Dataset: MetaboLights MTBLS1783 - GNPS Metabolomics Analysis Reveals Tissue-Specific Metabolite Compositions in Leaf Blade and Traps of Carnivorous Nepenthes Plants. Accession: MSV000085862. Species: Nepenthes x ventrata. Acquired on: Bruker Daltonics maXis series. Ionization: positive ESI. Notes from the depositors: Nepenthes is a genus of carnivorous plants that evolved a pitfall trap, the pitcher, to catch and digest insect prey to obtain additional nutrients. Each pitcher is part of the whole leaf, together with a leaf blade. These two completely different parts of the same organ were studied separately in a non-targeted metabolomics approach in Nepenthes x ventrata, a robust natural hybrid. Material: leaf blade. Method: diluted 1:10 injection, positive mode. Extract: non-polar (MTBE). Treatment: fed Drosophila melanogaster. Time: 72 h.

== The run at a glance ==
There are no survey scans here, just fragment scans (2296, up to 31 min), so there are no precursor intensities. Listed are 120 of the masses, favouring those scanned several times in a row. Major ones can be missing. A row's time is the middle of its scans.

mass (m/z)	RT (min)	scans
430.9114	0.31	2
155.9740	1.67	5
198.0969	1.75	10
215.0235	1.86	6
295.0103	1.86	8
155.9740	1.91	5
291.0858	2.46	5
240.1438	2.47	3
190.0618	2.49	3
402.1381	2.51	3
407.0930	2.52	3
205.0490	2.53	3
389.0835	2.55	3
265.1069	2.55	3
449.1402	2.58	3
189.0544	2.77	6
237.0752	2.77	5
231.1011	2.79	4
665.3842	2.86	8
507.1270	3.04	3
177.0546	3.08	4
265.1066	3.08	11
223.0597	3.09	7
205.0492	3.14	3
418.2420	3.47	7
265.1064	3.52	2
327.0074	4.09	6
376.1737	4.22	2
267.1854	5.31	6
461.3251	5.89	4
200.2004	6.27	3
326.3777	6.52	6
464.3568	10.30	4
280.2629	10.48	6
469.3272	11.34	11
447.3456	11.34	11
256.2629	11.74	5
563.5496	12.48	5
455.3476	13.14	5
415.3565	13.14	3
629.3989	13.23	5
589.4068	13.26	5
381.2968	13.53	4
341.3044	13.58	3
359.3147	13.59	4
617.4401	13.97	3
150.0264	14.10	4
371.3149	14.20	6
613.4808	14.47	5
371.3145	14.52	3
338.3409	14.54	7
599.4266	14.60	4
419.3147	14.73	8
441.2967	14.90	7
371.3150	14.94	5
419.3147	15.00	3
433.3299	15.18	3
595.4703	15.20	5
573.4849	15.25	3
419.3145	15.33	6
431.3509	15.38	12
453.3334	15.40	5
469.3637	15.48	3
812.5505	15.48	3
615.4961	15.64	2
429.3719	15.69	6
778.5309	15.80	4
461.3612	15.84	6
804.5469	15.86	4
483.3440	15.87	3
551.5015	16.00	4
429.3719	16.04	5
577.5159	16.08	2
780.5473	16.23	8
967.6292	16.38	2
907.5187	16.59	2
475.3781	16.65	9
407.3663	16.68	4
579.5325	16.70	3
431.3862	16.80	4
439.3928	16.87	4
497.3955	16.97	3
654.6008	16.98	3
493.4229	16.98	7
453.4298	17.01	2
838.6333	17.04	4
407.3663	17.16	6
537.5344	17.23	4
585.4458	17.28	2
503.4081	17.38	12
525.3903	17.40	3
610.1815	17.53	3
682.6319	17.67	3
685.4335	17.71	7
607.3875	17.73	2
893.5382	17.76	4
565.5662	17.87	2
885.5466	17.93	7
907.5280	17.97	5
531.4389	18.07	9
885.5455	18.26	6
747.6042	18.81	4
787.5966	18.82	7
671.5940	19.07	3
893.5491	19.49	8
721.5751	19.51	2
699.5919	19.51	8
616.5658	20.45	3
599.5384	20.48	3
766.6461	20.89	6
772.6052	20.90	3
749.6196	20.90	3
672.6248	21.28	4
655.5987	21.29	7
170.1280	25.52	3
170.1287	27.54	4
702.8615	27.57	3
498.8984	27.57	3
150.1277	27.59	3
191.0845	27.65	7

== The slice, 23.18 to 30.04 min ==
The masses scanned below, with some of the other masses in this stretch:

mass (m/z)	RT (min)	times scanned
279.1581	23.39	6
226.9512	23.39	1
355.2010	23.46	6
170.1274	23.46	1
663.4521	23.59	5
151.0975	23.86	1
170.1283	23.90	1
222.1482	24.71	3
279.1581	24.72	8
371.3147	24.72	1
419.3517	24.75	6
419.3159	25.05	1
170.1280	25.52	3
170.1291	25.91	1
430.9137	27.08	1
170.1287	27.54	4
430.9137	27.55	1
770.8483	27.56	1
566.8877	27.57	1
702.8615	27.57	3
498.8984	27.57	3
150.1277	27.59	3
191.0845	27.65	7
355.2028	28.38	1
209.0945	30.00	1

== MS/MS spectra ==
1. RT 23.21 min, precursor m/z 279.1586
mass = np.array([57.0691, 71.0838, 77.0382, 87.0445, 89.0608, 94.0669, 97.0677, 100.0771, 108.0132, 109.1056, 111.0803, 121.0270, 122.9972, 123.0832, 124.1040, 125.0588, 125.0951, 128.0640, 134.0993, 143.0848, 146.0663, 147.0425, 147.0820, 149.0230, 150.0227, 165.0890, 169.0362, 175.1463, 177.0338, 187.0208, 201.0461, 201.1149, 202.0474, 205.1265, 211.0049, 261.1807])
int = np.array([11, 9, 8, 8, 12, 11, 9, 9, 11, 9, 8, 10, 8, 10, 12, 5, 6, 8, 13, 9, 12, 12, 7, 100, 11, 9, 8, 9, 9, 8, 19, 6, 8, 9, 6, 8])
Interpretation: Tentatively Dibutyl phthalate, CCCCOC(=O)c1ccccc1C(=O)OCCCC or a related isomer (C16H22O4, [M+H]+).

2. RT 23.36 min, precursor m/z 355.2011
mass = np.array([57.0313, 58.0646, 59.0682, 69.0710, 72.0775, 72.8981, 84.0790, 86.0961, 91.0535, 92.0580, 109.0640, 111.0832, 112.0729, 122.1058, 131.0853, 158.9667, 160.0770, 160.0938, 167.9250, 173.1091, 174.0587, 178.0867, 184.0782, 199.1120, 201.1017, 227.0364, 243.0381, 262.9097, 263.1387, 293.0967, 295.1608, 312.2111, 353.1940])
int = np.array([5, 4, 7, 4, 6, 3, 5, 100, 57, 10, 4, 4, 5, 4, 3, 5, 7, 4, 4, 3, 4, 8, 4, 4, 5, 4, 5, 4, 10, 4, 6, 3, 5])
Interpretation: Tentative composition C21H27N2O3+. A better scan would help confirm this. (p = 0.79).
Peak assignments:
- m/z 58.0646 C3H8N+
- m/z 86.0961 C5H12N+
- m/z 91.0535 C7H7+
- m/z 178.0867 C10H12NO2+
- m/z 199.1120 C14H15O+
- m/z 201.1017 C12H13N2O+
- m/z 263.1387 C14H19N2O3+

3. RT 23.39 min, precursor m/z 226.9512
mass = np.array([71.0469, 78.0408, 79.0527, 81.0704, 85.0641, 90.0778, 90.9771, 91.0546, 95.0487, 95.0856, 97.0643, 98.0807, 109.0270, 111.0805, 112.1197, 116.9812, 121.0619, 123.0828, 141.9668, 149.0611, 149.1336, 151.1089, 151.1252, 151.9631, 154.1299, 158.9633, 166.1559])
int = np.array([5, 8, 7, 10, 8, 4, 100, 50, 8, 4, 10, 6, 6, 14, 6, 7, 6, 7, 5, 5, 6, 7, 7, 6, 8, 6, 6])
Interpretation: Formula: undetermined. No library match.

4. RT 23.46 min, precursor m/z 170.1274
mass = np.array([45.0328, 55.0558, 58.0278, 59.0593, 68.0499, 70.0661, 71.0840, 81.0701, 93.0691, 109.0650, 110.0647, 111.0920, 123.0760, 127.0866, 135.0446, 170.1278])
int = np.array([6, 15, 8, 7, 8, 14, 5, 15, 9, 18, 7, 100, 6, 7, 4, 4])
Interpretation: C8H16N3O+; most likely C8H15N3O as [M+H]+. No structure assigned. (p = 0.73).
Peak assignments:
- m/z 45.0328 C2H5O+
- m/z 58.0278 C2H4NO+
- m/z 59.0593 C2H7N2+
- m/z 68.0499 C4H6N+
- m/z 70.0661 C4H8N+
- m/z 81.0701 C6H9+
- m/z 93.0691 C7H9+
- m/z 109.0650 C7H9O+
- m/z 111.0920 C6H11N2+
- m/z 127.0866 C6H11N2O+
- m/z 170.1278 C8H16N3O+ (precursor)

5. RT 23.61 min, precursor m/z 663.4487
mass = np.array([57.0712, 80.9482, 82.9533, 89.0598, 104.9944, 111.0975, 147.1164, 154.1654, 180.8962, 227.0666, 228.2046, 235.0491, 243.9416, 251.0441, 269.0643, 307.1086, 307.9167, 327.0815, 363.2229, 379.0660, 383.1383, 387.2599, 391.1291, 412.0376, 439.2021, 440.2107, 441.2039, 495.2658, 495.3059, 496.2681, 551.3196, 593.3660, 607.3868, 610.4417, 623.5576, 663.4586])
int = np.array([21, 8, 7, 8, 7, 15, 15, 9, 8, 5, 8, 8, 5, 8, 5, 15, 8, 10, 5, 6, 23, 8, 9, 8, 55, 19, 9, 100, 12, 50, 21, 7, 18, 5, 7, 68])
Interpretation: Mass differences fit C4H8 to 607.3868. By mass alone: 147.1164 C11H15+, 89.0598 C4H9O2+. Formula: undetermined. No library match.

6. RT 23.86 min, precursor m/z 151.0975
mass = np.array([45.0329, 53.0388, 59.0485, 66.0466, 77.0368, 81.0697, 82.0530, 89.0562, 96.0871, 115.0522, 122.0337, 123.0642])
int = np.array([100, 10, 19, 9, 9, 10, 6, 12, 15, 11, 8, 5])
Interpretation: C7H11N4+; most likely C7H10N4 as [M+H]+. No structure assigned. (p = 0.72).
Peak assignments:
- m/z 53.0388 C4H5+

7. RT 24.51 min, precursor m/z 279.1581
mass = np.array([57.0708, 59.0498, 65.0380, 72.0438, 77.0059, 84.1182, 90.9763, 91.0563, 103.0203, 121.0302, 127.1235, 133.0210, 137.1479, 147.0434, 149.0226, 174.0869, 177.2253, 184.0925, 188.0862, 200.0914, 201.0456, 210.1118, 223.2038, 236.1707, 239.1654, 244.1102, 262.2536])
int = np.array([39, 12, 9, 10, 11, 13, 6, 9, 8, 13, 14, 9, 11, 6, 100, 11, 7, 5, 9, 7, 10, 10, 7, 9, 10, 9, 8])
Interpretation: C16H23O4+; most likely C16H22O4 as [M+H]+. No structure assigned. (p = 0.93).
Peak assignments:
- m/z 57.0708 C4H9+
- m/z 59.0498 C3H7O+
- m/z 65.0380 C5H5+
- m/z 147.0434 C9H7O2+
- m/z 149.0226 C8H5O3+
Candidates for C16H22O4 [M+H]+, with the chance of each:
- Dibutyl phthalate, CCCCOC(=O)c1ccccc1C(=O)OCCCC: 0.26
- Diisobutyl phthalate, CC(C)COC(=O)c1ccccc1C(=O)OCC(C)C: 0.10
- Butyl isobutyl phthalate, CCCCOC(=O)c1ccccc1C(=O)OCC(C)C: 0.06
- O=C1CCC2(CC1)OOC1(O2)C2CC3CC(C2)CC1C3: 0.05
- other: 0.53

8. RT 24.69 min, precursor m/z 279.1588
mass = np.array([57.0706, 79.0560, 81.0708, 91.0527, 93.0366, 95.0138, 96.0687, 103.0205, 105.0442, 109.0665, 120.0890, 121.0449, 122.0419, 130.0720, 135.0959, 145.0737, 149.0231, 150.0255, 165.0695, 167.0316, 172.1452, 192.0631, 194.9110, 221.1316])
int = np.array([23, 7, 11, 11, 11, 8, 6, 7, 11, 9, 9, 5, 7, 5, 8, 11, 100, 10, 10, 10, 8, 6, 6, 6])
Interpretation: C16H23O4+; most likely C16H22O4 as [M+H]+. No structure assigned. (p = 0.93).
Peak assignments:
- m/z 57.0706 C4H9+
- m/z 81.0708 C6H9+
- m/z 149.0231 C8H5O3+
- m/z 165.0695 C13H9+
Candidates for C16H22O4 [M+H]+, with the chance of each:
- Diisobutyl phthalate, CC(C)COC(=O)c1ccccc1C(=O)OCC(C)C: 0.15
- CC(C)COC(=O)c1ccccc1C(=O)OC(C)(C)C: 0.03
- Octyl hydrogen phthalate, CCCCCCCCOC(=O)c1ccccc1C(=O)O: 0.03
- other: 0.79

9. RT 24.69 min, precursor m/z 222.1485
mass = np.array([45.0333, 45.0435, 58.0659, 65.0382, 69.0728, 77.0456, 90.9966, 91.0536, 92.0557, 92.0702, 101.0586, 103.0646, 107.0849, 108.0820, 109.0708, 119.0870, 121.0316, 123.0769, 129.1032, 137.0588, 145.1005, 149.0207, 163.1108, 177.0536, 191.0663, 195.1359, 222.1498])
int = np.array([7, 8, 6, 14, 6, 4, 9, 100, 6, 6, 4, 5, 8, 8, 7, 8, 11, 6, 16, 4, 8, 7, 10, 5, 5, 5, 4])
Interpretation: Composition C13H20NO2+; not identified further. (p = 0.95).
Peak assignments:
- m/z 45.0333 C2H5O+
- m/z 58.0659 C3H8N+
- m/z 65.0382 C5H5+
- m/z 91.0536 C7H7+
- m/z 92.0702 C3H10NO2+
- m/z 101.0586 C5H9O2+
- m/z 107.0849 C8H11+
- m/z 137.0588 C8H9O2+
- m/z 145.1005 C11H13+
- m/z 163.1108 C11H15O+
- m/z 222.1498 C13H20NO2+ (precursor)

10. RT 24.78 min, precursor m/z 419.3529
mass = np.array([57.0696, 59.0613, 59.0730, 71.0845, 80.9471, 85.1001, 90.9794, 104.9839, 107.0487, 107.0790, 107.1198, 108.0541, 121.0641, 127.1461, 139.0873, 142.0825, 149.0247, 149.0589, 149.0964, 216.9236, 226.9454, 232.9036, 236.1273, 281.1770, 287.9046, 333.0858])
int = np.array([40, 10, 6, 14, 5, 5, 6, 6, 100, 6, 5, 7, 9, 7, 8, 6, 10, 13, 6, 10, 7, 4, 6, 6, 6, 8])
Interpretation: C27H47O3+; most likely C27H46O3 as [M+H]+. No structure assigned. (p = 0.96). Class: Fatty Acyls.
Peak assignments:
- m/z 57.0696 C4H9+
- m/z 71.0845 C5H11+
- m/z 85.1001 C6H13+
- m/z 107.0487 C7H7O+
- m/z 121.0641 C8H9O+
- m/z 149.0589 C9H9O2+
- m/z 149.0964 C10H13O+
Candidates for C27H46O3 [M+H]+, with the chance of each:
- octadecyl 3-(4-hydroxyphenyl)propanoate, CCCCCCCCCCCCCCCCCCOC(=O)CCc1ccc(O)cc1: 0.23
- other: 0.77

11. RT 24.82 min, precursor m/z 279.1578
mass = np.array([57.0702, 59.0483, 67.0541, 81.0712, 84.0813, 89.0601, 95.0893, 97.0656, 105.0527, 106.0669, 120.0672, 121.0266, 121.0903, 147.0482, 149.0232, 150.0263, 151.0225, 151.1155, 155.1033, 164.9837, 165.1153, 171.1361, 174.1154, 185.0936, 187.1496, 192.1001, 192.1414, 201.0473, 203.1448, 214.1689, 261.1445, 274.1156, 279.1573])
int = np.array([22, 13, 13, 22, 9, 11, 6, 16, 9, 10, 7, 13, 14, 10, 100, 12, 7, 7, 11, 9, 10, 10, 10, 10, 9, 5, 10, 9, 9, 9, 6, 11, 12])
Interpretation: C16H23O4+; most likely C16H22O4 as [M+H]+. No structure assigned. (p = 0.90).
Peak assignments:
- m/z 57.0702 C4H9+
- m/z 59.0483 C3H7O+
- m/z 67.0541 C5H7+
- m/z 97.0656 C6H9O+
- m/z 149.0232 C8H5O3+
- m/z 279.1573 C16H23O4+ (precursor)
Candidates for C16H22O4 [M+H]+, with the chance of each:
- Dibutyl phthalate, CCCCOC(=O)c1ccccc1C(=O)OCCCC: 0.26
- Diisobutyl phthalate, CC(C)COC(=O)c1ccccc1C(=O)OCC(C)C: 0.04
- Butyl isobutyl phthalate, CCCCOC(=O)c1ccccc1C(=O)OCC(C)C: 0.03
- other: 0.67

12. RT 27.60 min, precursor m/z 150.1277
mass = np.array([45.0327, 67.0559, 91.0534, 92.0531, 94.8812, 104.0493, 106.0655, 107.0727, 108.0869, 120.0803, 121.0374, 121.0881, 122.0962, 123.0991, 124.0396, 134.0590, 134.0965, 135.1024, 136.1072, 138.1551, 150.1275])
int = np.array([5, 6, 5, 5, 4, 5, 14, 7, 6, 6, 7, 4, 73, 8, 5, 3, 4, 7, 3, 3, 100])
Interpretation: Composition C10H16N+; not identified further. (p = 0.99).
Peak assignments:
- m/z 91.0534 C7H7+
- m/z 106.0655 C7H8N+
- m/z 120.0803 C8H10N+
- m/z 122.0962 C8H12N+
- m/z 134.0965 C9H12N+
- m/z 150.1275 C10H16N+ (precursor)

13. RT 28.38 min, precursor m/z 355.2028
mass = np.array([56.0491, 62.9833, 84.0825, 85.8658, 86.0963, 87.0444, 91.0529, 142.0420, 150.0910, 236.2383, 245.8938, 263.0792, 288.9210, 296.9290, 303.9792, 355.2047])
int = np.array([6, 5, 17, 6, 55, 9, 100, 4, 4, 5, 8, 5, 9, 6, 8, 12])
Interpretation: By mass alone: 87.0444 C4H7O2+, 86.0963 C5H12N+, 56.0491 C3H6N+. Commonly read as 86.0963 (leucine or isoleucine immonium), though other structures fit. Tentative formulas, best first: C18H31N2O3S+, score 0.11. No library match.

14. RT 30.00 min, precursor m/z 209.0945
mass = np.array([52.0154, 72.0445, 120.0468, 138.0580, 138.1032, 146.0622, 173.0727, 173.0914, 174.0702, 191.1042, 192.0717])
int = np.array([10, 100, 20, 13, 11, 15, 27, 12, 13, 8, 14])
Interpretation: C7H17N2O3S+; most likely C7H16N2O3S as [M+H]+. No structure assigned. (p = 0.80).
Peak assignments:
- m/z 72.0445 C3H6NO+
- m/z 120.0468 C4H10NOS+
- m/z 138.0580 C4H12NO2S+
- m/z 146.0622 C6H12NOS+
- m/z 173.0727 C7H13N2OS+
- m/z 173.0914 C7H13N2O3+

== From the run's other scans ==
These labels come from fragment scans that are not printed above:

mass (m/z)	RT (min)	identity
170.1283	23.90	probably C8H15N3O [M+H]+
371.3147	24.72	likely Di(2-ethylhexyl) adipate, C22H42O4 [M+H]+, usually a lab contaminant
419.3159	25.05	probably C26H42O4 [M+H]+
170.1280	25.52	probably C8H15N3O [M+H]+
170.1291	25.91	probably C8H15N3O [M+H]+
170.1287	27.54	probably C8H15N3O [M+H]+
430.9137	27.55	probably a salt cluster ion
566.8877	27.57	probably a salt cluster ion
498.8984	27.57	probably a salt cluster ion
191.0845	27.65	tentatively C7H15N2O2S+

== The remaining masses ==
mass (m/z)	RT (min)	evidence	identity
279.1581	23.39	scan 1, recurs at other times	tentatively Dibutyl phthalate or an isomer, C16H22O4 [M+H]+, usually a lab contaminant (perhaps background, or a peak's tail)
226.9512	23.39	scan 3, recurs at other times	unassigned (perhaps background, or a peak's tail)
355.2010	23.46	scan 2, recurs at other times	tentatively C21H27N2O3+ (perhaps background, or a peak's tail)
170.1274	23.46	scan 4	probably C8H15N3O [M+H]+
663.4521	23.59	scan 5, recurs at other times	unassigned (perhaps background, or a peak's tail)
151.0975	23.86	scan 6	probably C7H10N4 [M+H]+
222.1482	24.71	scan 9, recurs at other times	C13H20NO2+ (perhaps background, or a peak's tail)
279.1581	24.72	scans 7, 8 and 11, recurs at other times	probably C16H22O4 [M+H]+ (perhaps background, or a peak's tail)
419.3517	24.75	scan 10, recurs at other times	probably C27H46O3 [M+H]+ (perhaps background, or a peak's tail)
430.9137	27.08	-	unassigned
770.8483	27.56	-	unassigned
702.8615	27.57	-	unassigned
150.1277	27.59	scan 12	C10H16N+
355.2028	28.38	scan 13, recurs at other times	unassigned (perhaps background, or a peak's tail)
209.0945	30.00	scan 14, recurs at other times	probably C7H16N2O3S [M+H]+ (perhaps background, or a peak's tail)